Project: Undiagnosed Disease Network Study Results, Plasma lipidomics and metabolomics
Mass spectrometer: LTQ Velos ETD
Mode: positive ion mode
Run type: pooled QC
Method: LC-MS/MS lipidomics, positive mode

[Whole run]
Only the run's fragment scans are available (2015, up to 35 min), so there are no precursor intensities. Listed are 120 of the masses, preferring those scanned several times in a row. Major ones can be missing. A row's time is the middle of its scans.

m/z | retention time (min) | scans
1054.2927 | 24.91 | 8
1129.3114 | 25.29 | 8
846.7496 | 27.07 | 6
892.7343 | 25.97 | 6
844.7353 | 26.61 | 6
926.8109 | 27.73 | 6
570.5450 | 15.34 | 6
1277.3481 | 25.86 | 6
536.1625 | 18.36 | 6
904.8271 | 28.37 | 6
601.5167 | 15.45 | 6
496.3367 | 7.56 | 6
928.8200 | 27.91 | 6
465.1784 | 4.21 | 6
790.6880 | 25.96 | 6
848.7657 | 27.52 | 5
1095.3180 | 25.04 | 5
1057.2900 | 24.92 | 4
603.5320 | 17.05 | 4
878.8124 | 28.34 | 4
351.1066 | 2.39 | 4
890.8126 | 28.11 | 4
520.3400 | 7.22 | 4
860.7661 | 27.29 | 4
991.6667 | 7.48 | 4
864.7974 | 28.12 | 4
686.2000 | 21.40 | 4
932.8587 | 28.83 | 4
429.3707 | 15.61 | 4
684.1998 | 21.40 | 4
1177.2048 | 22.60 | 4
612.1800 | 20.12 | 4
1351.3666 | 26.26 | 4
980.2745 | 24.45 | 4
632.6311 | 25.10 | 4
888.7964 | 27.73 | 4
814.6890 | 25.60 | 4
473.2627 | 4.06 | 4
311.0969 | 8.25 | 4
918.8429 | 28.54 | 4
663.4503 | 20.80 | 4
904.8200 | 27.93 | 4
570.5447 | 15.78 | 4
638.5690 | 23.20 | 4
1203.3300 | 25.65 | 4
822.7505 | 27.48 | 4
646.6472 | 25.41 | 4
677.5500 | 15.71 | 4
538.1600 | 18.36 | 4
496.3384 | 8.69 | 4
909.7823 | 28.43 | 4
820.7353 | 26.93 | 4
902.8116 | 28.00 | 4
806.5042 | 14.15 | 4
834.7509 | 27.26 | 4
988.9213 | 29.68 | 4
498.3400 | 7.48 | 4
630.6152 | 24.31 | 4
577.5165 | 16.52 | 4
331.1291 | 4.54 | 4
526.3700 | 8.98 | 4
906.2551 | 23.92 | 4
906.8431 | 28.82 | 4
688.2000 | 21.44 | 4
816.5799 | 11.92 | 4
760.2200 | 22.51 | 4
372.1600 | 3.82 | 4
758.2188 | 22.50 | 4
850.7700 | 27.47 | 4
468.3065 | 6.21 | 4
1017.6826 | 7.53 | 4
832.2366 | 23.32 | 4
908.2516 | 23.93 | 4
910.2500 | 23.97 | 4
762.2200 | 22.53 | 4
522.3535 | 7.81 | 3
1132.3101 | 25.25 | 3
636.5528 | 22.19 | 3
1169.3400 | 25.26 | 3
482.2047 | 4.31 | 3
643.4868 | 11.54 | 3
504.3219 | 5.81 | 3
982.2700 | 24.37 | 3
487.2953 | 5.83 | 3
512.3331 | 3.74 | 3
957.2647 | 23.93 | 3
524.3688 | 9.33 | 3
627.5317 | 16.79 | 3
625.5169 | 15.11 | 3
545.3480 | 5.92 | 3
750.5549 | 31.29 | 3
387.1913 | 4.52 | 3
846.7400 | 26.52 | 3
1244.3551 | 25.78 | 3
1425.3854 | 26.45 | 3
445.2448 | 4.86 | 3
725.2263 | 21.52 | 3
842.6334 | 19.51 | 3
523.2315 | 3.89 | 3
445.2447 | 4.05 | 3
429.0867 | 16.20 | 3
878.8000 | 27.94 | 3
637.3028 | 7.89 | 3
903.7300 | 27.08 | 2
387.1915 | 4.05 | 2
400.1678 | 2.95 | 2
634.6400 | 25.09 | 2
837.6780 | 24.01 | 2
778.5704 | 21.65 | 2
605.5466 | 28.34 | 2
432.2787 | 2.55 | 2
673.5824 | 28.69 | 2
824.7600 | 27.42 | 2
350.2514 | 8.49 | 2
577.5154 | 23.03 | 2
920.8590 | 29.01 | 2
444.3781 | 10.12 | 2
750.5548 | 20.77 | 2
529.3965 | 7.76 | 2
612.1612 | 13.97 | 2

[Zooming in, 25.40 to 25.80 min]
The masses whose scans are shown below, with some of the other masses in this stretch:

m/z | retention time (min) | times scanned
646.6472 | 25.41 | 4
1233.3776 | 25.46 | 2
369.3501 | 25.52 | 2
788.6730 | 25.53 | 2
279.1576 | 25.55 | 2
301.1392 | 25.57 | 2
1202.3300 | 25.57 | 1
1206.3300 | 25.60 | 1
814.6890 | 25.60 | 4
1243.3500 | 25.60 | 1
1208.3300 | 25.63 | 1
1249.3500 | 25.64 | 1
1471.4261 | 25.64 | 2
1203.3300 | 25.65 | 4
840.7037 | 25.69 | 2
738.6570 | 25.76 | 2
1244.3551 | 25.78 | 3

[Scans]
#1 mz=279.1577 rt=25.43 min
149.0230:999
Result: Likely formula C16H22O4 ([M+H]+, ion C16H23O4+). Class: Benzene and substituted derivatives.
Annotated peaks: 149.0230 C8H5O3+
Ranked candidates for C16H22O4 [M+H]+: 27% Dibutyl phthalate, CCCCOC(=O)c1ccccc1C(=O)OCCCC; 5% Diisobutyl phthalate, CC(C)COC(=O)c1ccccc1C(=O)OCC(C)C; 5% Octyl hydrogen phthalate, CCCCCCCCOC(=O)c1ccccc1C(=O)O; 63% something else

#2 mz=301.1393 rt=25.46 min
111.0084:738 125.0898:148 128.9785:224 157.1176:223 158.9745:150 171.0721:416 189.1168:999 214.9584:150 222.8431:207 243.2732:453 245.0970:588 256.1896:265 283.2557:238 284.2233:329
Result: Ion formula probably C16H22NaO4+. A better scan would help confirm this.

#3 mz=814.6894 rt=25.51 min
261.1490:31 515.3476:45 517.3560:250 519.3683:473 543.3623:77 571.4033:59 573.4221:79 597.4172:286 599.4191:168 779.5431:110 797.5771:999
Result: Ion formula probably C51H92NO6+. A better scan would help confirm this. Some main peaks are unassigned, so the spectrum may be mixed.

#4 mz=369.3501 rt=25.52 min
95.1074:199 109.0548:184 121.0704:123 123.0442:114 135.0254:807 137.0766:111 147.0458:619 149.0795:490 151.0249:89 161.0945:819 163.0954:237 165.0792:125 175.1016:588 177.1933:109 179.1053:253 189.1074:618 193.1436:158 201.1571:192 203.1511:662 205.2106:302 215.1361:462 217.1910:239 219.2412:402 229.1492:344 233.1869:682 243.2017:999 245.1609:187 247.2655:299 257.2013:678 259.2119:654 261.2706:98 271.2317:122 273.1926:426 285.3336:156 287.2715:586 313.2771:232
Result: Ion formula C27H45+; adduct and structure open. A better scan would help confirm this. Some main peaks are unassigned, so the spectrum may be mixed.

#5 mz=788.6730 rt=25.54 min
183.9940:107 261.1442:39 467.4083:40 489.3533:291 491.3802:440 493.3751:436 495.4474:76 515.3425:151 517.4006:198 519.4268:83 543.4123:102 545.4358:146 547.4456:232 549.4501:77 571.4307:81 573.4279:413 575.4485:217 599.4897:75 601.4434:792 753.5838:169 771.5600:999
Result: Ion formula probably C49H90NO6+. Some main peaks are unassigned, so the spectrum may be mixed.

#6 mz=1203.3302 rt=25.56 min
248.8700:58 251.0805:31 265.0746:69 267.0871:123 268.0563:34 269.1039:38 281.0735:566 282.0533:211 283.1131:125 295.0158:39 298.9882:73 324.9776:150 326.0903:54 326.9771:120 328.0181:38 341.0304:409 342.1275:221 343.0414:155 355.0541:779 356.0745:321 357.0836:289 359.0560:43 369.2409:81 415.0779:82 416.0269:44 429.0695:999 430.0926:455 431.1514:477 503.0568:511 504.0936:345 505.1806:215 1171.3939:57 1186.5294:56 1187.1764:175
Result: Reads as siloxane background ion. A better scan would help confirm this.

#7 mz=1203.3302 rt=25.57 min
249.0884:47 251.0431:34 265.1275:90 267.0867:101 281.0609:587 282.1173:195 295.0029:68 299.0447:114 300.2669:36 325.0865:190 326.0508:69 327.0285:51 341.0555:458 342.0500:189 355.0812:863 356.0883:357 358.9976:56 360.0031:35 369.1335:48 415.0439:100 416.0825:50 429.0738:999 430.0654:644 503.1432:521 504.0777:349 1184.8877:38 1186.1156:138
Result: Reads as siloxane background ion. A better scan would help confirm this.

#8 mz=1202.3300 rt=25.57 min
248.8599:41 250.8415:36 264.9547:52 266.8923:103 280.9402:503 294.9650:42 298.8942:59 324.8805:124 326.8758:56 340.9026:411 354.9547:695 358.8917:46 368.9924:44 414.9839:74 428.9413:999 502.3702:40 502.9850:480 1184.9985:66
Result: Reads as siloxane background ion. A better scan would help confirm this.

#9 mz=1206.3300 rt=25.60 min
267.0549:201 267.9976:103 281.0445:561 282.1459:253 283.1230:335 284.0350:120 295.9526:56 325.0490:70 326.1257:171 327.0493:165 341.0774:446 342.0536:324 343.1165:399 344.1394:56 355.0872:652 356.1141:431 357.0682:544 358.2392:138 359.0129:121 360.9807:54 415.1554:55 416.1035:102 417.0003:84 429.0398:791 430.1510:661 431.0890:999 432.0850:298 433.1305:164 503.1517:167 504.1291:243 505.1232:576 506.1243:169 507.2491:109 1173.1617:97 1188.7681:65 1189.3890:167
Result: Reads as siloxane background ion. A better scan would help confirm this.

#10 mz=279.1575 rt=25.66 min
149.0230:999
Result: Likely formula C16H22O4 ([M+H]+, ion C16H23O4+). Class: Benzene and substituted derivatives.
Annotated peaks: 149.0230 C8H5O3+

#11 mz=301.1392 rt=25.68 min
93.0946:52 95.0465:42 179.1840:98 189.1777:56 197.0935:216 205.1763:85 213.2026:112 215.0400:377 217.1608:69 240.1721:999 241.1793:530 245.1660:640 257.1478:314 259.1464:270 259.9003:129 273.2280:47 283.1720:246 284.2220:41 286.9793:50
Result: Ion formula probably C16H22NaO4+. A better scan would help confirm this.

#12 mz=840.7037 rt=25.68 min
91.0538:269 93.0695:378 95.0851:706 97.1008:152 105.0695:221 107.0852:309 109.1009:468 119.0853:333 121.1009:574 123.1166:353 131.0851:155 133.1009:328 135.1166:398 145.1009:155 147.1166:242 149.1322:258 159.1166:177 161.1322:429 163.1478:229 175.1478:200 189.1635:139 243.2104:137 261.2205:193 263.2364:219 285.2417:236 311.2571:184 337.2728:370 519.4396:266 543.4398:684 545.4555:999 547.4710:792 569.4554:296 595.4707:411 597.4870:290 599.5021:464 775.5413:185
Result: Level 3: TG 50:6 | C53H90O6 | [M+NH4]+.
Annotated peaks: 599.5021 C39H67O4+; 597.4870 C39H65O4+; 595.4707 C39H63O4+; 569.4554 C37H61O4+; 547.4710 C35H63O4+; 545.4555 C35H61O4+; 543.4398 C35H59O4+; 519.4396 C33H59O4+; 337.2728 C21H37O3+; 311.2571 C19H35O3+; 285.2417 C17H33O3+; 263.2364 C18H31O+; 261.2205 C18H29O+; 243.2104 C18H27+; 189.1635 C14H21+; 175.1478 C13H19+; 163.1478 C12H19+; 161.1322 C12H17+; 159.1166 C12H15+; 149.1322 C11H17+; 147.1166 C11H15+; 145.1009 C11H13+; 135.1166 C10H15+; 133.1009 C10H13+; 131.0851 C10H11+; 123.1166 C9H15+; 121.1009 C9H13+; 119.0853 C9H11+; 109.1009 C8H13+; 107.0852 C8H11+; 105.0695 C8H9+; 97.1008 C7H13+; 95.0851 C7H11+; 93.0695 C7H9+; 91.0538 C7H7+

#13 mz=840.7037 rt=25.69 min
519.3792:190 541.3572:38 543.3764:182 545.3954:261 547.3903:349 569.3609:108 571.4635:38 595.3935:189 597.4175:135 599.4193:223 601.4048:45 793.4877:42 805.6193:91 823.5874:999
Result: Ion formula probably C53H94NO6+. A better scan would help confirm this. Some main peaks are unassigned, so the spectrum may be mixed.

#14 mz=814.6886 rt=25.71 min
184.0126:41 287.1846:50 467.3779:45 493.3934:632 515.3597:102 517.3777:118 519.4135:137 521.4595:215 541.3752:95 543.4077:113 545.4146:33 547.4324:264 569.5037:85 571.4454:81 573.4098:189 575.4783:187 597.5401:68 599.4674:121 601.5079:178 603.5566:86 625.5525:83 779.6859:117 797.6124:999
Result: Ion formula probably C51H92NO6+.

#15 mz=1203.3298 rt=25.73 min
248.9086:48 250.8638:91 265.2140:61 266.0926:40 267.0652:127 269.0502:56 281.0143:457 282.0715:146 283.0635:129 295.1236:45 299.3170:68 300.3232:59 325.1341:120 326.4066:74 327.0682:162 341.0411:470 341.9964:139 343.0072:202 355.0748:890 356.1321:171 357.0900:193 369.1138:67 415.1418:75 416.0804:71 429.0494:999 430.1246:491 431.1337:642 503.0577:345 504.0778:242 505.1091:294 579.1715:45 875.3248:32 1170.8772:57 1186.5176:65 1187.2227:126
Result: Reads as siloxane background ion. A better scan would help confirm this.

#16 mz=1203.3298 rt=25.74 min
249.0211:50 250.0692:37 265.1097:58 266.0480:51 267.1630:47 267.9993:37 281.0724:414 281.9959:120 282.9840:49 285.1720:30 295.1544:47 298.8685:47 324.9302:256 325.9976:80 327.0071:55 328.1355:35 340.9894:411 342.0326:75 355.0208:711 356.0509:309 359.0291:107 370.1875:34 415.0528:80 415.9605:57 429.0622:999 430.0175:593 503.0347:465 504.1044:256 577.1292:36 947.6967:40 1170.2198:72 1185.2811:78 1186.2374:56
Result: Reads as siloxane background ion. A better scan would help confirm this.

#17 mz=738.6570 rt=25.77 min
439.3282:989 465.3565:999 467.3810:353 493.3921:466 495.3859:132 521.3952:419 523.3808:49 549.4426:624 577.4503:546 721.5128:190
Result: Ion formula probably C45H88NO6+. A better scan would help confirm this. Some main peaks are unassigned, so the spectrum may be mixed.

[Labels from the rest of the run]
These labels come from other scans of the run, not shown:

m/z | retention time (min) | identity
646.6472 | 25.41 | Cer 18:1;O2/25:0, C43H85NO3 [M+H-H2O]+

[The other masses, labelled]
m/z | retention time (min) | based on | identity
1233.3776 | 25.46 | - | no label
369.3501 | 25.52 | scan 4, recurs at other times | probably C27H45+ (the spectrum may be mixed) (perhaps background, or a peak's tail)
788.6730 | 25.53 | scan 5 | tentatively C49H90NO6+ (the spectrum may be mixed)
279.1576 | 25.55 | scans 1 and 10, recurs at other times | probably C16H22O4 [M+H]+ (perhaps background, or a peak's tail)
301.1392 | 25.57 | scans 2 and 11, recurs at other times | tentatively C16H22NaO4+ (perhaps background, or a peak's tail)
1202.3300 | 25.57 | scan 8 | probably a siloxane background ion
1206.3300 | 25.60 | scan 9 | probably a siloxane background ion
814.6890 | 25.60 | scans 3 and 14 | tentatively C51H92NO6+ (the spectrum may be mixed)
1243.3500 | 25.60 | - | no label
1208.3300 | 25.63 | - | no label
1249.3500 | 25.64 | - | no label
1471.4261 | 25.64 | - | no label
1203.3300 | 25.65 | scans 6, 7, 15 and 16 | probably a siloxane background ion
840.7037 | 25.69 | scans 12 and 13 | TG 50:6, C53H90O6 [M+NH4]+
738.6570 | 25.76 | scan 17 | tentatively C45H88NO6+ (the spectrum may be mixed)
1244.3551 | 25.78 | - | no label